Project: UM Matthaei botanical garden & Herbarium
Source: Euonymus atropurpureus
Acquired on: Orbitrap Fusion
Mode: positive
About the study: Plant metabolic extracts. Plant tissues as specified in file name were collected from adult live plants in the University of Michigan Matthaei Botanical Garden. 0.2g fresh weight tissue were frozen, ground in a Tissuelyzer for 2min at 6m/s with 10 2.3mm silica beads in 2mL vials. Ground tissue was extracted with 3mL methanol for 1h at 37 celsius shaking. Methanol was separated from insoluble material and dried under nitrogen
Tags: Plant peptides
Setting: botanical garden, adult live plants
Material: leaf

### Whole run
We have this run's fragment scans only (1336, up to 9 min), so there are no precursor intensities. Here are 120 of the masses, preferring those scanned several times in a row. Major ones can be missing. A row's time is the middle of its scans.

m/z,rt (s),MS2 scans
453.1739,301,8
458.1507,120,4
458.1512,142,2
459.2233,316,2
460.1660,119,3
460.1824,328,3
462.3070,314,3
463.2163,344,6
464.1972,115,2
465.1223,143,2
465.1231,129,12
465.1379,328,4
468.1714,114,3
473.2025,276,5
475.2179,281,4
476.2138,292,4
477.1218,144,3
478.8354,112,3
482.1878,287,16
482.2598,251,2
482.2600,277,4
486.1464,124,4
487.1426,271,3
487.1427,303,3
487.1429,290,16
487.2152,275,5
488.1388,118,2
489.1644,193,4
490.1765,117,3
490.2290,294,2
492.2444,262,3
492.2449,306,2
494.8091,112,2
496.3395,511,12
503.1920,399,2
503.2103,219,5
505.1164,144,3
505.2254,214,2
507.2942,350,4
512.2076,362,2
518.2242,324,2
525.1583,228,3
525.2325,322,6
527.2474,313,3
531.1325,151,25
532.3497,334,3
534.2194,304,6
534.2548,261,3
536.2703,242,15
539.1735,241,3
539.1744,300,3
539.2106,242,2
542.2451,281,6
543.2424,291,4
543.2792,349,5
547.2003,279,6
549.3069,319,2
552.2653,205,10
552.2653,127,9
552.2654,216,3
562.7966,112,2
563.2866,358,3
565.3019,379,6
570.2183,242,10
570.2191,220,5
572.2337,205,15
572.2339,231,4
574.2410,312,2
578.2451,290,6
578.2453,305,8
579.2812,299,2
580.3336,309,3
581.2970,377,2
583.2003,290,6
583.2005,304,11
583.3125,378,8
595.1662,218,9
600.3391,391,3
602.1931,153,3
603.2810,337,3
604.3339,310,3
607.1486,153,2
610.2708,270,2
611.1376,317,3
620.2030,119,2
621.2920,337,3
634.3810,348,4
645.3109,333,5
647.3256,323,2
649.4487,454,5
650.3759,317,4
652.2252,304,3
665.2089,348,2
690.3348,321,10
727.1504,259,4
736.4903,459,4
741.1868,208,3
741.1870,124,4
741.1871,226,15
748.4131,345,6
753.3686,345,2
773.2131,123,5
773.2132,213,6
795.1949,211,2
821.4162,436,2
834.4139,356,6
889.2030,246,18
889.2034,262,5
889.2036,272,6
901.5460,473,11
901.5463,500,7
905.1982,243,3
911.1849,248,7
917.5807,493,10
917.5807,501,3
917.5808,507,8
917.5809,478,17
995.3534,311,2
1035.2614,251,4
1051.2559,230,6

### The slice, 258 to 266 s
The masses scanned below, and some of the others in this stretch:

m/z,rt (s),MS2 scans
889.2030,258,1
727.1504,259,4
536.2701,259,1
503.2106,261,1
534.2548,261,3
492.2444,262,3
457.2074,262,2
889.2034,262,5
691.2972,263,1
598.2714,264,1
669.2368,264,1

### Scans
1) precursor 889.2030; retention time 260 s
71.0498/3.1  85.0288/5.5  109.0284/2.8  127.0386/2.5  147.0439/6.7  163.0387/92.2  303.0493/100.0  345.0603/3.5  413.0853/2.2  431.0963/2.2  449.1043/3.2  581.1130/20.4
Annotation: Tentatively CC1OC(Oc2c(-c3ccc(O)c(O)c3)oc3cc(OC4OC(COC(=O)C(CC(=O)O)OC(=O)C=Cc5ccc(O)c(O)c5)C(O)C(O)C4O)cc(O)c3c2=O)C(O)C(O)C1O or a related isomer (C40H40O23, [M+H]+).
Annotated peaks:
  85.0288 C4H5O2+
  147.0439 C9H7O2+
  163.0387 C9H7O3+
  303.0493 C15H11O7+
  581.1130 C25H25O16+

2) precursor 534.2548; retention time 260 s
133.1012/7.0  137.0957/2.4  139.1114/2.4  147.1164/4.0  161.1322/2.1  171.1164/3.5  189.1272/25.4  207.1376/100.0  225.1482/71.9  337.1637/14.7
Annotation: C24H40NO12+; most likely C24H36O12 as [M+NH4]+. No structure assigned.
Annotated peaks:
  133.1012 C10H13+
  189.1272 C13H17O+
  207.1376 C13H19O2+
  225.1482 C13H21O3+
  337.1637 C18H25O6+

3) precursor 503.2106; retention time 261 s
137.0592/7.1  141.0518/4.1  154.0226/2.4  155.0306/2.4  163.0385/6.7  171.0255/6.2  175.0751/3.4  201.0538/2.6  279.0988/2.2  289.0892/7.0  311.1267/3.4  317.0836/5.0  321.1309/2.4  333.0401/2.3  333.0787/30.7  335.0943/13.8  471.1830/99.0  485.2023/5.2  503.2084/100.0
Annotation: C21H36NaO12+; most likely C21H36O12 as [M+Na]+. No structure assigned. This scan alone may not settle the call.
Annotated peaks:
  137.0592 C8H9O2+
  141.0518 C5H10NaO3+
  163.0385 C9H7O3+
  289.0892 C10H18NaO8+
  317.0836 C11H18NaO9+
  333.0787 C11H18NaO10+
  335.0943 C11H20NaO10+
  471.1830 C20H32NaO11+ (CH4O lost)
  485.2023 C21H34NaO11+ (H2O lost)
  503.2084 precursor

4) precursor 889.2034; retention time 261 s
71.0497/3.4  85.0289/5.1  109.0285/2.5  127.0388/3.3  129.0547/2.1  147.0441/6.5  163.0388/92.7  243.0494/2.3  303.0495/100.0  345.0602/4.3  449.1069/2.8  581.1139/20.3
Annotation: Tentatively CC1OC(Oc2c(-c3ccc(O)c(O)c3)oc3cc(OC4OC(COC(=O)C(CC(=O)O)OC(=O)C=Cc5ccc(O)c(O)c5)C(O)C(O)C4O)cc(O)c3c2=O)C(O)C(O)C1O or a related isomer (C40H40O23, [M+H]+).
Annotated peaks:
  85.0289 C4H5O2+
  147.0441 C9H7O2+
  163.0388 C9H7O3+
  303.0495 C15H11O7+
  345.0602 C17H13O8+
  581.1139 C25H25O16+

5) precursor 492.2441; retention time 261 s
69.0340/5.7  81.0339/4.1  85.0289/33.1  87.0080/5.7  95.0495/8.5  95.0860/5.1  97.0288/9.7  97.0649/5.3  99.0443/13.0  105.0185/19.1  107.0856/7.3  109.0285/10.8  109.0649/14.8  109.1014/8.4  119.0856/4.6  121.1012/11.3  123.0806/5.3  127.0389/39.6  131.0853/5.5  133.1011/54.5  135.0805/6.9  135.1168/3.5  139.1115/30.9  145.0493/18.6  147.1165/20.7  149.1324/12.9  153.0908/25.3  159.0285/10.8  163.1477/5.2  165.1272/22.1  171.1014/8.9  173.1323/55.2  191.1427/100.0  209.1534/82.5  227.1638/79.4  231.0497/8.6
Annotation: C22H38NO11+; most likely C22H34O11 as [M+NH4]+. No structure assigned.
Annotated peaks:
  69.0340 C4H5O+
  81.0339 C5H5O+
  85.0289 C4H5O2+
  87.0080 C3H3O3+
  95.0495 C6H7O+
  95.0860 C7H11+
  97.0288 C5H5O2+
  97.0649 C6H9O+
  99.0443 C5H7O2+
  105.0185 C3H5O4+
  107.0856 C8H11+
  109.0285 C6H5O2+
  109.0649 C7H9O+
  109.1014 C8H13+
  119.0856 C9H11+
  121.1012 C9H13+
  123.0806 C8H11O+
  127.0389 C6H7O3+
  131.0853 C10H11+
  133.1011 C10H13+
  135.0805 C9H11O+
  139.1115 C9H15O+
  145.0493 C6H9O4+
  147.1165 C11H15+
  149.1324 C11H17+
  153.0908 C9H13O2+
  159.0285 C6H7O5+
  163.1477 C12H19+
  165.1272 C11H17O+
  171.1014 C9H15O3+
  173.1323 C13H17+
  191.1427 C13H19O+
  209.1534 C13H21O2+
  227.1638 C13H23O3+
  231.0497 C9H11O7+

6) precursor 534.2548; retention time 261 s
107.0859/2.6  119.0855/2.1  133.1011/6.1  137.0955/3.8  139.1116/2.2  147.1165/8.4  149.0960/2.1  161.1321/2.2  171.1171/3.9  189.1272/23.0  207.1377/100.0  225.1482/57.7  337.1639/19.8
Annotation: C24H40NO12+; most likely C24H36O12 as [M+NH4]+. No structure assigned.
Annotated peaks:
  133.1011 C10H13+
  147.1165 C11H15+
  189.1272 C13H17O+
  207.1377 C13H19O2+
  225.1482 C13H21O3+
  337.1639 C18H25O6+

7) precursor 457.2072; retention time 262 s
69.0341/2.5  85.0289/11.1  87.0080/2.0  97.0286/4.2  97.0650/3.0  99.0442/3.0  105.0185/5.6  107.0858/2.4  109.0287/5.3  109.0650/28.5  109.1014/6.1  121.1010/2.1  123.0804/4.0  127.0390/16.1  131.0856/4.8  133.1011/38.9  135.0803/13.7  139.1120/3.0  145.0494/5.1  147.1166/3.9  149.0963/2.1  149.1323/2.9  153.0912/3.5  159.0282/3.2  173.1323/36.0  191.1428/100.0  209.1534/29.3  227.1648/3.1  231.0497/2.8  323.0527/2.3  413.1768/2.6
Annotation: Appears at about the same time as scan 5, and the two masses fit one molecule, C22H34O11, as [M+NH4]+ there and [M+H-H2O]+ here. The ion is then C22H33O10+.
Annotated peaks:
  85.0289 C4H5O2+
  97.0286 C5H5O2+
  105.0185 C3H5O4+
  109.0287 C6H5O2+
  109.0650 C7H9O+
  109.1014 C8H13+
  123.0804 C8H11O+
  127.0390 C6H7O3+
  131.0856 C10H11+
  133.1011 C10H13+
  135.0803 C9H11O+
  145.0494 C6H9O4+
  173.1323 C13H17+
  191.1428 C13H19O+
  209.1534 C13H21O2+

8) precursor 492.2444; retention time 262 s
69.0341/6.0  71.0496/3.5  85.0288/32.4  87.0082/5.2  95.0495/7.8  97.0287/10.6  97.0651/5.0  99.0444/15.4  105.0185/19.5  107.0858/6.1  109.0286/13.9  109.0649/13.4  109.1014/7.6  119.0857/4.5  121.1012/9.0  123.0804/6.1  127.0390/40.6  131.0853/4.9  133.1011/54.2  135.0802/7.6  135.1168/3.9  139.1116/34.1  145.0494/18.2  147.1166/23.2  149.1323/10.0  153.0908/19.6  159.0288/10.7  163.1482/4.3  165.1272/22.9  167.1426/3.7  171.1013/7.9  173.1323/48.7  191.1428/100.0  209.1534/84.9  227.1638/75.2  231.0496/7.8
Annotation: C22H38NO11+; most likely C22H34O11 as [M+NH4]+. No structure assigned.
Annotated peaks:
  69.0341 C4H5O+
  85.0288 C4H5O2+
  87.0082 C3H3O3+
  95.0495 C6H7O+
  97.0287 C5H5O2+
  97.0651 C6H9O+
  99.0444 C5H7O2+
  105.0185 C3H5O4+
  107.0858 C8H11+
  109.0286 C6H5O2+
  109.0649 C7H9O+
  109.1014 C8H13+
  119.0857 C9H11+
  121.1012 C9H13+
  123.0804 C8H11O+
  127.0390 C6H7O3+
  131.0853 C10H11+
  133.1011 C10H13+
  135.0802 C9H11O+
  139.1116 C9H15O+
  145.0494 C6H9O4+
  147.1166 C11H15+
  149.1323 C11H17+
  153.0908 C9H13O2+
  159.0288 C6H7O5+
  163.1482 C12H19+
  165.1272 C11H17O+
  171.1013 C9H15O3+
  173.1323 C13H17+
  191.1428 C13H19O+
  209.1534 C13H21O2+
  227.1638 C13H23O3+
  231.0496 C9H11O7+

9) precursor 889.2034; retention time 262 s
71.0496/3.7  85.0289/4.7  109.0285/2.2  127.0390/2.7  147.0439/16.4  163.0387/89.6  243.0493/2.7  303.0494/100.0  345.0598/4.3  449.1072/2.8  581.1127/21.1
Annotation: Tentatively CC1OC(Oc2c(-c3ccc(O)c(O)c3)oc3cc(OC4OC(COC(=O)C(CC(=O)O)OC(=O)C=Cc5ccc(O)c(O)c5)C(O)C(O)C4O)cc(O)c3c2=O)C(O)C(O)C1O or a related isomer (C40H40O23, [M+H]+).
Annotated peaks:
  85.0289 C4H5O2+
  147.0439 C9H7O2+
  163.0387 C9H7O3+
  303.0494 C15H11O7+
  345.0598 C17H13O8+
  581.1127 C25H25O16+

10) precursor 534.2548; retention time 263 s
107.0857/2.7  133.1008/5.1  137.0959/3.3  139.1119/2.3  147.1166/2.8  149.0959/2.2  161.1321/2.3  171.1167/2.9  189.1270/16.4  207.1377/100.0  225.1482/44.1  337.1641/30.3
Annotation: C24H40NO12+; most likely C24H36O12 as [M+NH4]+. No structure assigned.
Annotated peaks:
  133.1008 C10H13+
  189.1270 C13H17O+
  207.1377 C13H19O2+
  225.1482 C13H21O3+
  337.1641 C18H25O6+

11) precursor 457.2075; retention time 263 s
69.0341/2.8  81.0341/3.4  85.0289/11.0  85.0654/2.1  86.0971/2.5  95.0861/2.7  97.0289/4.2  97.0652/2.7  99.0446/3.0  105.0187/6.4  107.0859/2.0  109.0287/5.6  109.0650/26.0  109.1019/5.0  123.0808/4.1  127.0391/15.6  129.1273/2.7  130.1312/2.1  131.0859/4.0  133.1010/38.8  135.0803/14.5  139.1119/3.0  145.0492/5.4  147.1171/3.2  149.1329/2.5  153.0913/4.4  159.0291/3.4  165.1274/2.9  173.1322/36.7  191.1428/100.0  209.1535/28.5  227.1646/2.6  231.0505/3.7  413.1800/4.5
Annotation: Appears at about the same time as scan 5, and together they fit one molecule, C22H34O11, as [M+NH4]+ there and [M+H-H2O]+ here. That would make the ion C22H33O10+.
Annotated peaks:
  85.0289 C4H5O2+
  97.0289 C5H5O2+
  105.0187 C3H5O4+
  109.0287 C6H5O2+
  109.0650 C7H9O+
  109.1019 C8H13+
  123.0808 C8H11O+
  127.0391 C6H7O3+
  131.0859 C10H11+
  133.1010 C10H13+
  135.0803 C9H11O+
  145.0492 C6H9O4+
  153.0913 C9H13O2+
  173.1322 C13H17+
  191.1428 C13H19O+
  209.1535 C13H21O2+
  413.1800 C20H29O9+ (C2H4O lost)
Candidates for C22H32O10 [M+H]+, with the chance of each:
  14% CC1=CC(=O)CC(C)(C)C1C=CC(C)OC1OC(COC(=O)CC(=O)O)C(O)C(O)C1O (in silico)
  86% none of these

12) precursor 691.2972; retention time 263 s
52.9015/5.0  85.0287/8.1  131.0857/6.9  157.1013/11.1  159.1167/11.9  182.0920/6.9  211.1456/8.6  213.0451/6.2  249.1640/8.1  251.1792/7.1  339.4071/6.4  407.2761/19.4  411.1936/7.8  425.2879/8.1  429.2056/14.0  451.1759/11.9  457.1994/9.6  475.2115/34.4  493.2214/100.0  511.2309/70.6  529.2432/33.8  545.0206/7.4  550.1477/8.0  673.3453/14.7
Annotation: Ion formula probably C35H47O14+.
Annotated peaks:
  85.0287 C4H5O2+
  131.0857 C10H11+
  157.1013 C12H13+
  159.1167 C12H15+
  249.1640 C19H21+
  251.1792 C19H23+
  451.1759 C26H27O7+
  493.2214 C29H33O7+
  511.2309 C29H35O8+
  529.2432 C29H37O9+

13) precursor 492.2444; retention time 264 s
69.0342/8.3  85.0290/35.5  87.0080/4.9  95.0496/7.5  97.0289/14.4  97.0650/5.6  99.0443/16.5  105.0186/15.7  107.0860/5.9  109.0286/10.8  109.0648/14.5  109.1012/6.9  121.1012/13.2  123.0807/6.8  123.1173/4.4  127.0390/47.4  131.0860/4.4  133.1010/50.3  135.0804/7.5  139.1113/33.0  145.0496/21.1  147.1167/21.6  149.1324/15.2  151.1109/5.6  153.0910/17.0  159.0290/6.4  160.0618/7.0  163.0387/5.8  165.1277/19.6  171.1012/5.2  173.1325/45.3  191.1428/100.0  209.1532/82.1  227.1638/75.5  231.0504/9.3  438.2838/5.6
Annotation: C22H38NO11+; most likely C22H34O11 as [M+NH4]+. No structure assigned.
Annotated peaks:
  69.0342 C4H5O+
  85.0290 C4H5O2+
  87.0080 C3H3O3+
  95.0496 C6H7O+
  97.0289 C5H5O2+
  97.0650 C6H9O+
  99.0443 C5H7O2+
  105.0186 C3H5O4+
  107.0860 C8H11+
  109.0286 C6H5O2+
  109.0648 C7H9O+
  109.1012 C8H13+
  121.1012 C9H13+
  123.0807 C8H11O+
  123.1173 C9H15+
  127.0390 C6H7O3+
  131.0860 C10H11+
  133.1010 C10H13+
  135.0804 C9H11O+
  139.1113 C9H15O+
  145.0496 C6H9O4+
  147.1167 C11H15+
  149.1324 C11H17+
  153.0910 C9H13O2+
  159.0290 C6H7O5+
  163.0387 C9H7O3+
  165.1277 C11H17O+
  171.1012 C9H15O3+
  173.1325 C13H17+
  191.1428 C13H19O+
  209.1532 C13H21O2+
  227.1638 C13H23O3+
  231.0504 C9H11O7+

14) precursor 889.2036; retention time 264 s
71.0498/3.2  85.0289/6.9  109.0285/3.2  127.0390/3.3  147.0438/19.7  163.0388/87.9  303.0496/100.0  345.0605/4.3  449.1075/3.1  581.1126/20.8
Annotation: Tentatively CC1OC(Oc2c(-c3ccc(O)c(O)c3)oc3cc(OC4OC(COC(=O)C(CC(=O)O)OC(=O)C=Cc5ccc(O)c(O)c5)C(O)C(O)C4O)cc(O)c3c2=O)C(O)C(O)C1O or a related isomer (C40H40O23, [M+H]+).
Annotated peaks:
  85.0289 C4H5O2+
  147.0438 C9H7O2+
  163.0388 C9H7O3+
  303.0496 C15H11O7+
  345.0605 C17H13O8+
  581.1126 C25H25O16+

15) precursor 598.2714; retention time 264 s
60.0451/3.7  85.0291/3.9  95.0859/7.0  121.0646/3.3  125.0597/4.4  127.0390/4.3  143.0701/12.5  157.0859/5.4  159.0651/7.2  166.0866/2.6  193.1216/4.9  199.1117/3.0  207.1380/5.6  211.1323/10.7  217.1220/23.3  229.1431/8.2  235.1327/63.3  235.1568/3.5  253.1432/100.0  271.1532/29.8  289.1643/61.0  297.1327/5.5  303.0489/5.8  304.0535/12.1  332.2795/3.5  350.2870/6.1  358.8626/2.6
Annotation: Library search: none. Ranked ion formulas (unconfirmed): C25H44NO15+, score 0.82. The first would be C25H40O15 as [M+NH4]+. Assuming C25H44NO15+: fragments: 303.0489 C15H11O7+, 297.1327 C15H21O6+, 289.1643 C14H25O6+, 271.1532 C14H23O5+, 253.1432 C14H21O4+, 235.1327 C14H19O3+, 229.1431 C12H21O4+, 217.1220 C14H17O2+, 211.1323 C12H19O3+, 207.1380 C13H19O2+, 193.1216 C12H17O2+, 159.0651 C7H11O4+, 157.0859 C8H13O3+, 143.0701 C7H11O3+, 127.0390 C6H7O3+, 125.0597 C7H9O2+, 95.0859 C7H11+.

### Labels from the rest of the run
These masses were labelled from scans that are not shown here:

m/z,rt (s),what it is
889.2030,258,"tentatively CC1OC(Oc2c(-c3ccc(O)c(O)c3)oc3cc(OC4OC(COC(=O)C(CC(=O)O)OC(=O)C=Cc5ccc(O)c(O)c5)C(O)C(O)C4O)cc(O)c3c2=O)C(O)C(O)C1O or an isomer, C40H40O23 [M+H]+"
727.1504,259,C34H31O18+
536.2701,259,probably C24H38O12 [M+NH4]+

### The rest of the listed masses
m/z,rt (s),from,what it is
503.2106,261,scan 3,probably C21H36O12 [M+Na]+
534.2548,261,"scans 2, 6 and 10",probably C24H36O12 [M+NH4]+
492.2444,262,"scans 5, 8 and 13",probably C22H34O11 [M+NH4]+
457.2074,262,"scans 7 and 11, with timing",probably [M+H-H2O]+ of the molecule that gives 492.2444 (C22H34O11)
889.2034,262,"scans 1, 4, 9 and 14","tentatively CC1OC(Oc2c(-c3ccc(O)c(O)c3)oc3cc(OC4OC(COC(=O)C(CC(=O)O)OC(=O)C=Cc5ccc(O)c(O)c5)C(O)C(O)C4O)cc(O)c3c2=O)C(O)C(O)C1O or an isomer, C40H40O23 [M+H]+"
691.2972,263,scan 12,tentatively C35H47O14+
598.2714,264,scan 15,not assigned
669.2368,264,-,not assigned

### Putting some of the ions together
- At 262 s, 2 masses probably come from one molecule, C22H34O11: 492.2444 [M+NH4]+ and 457.2074 [M+H-H2O]+.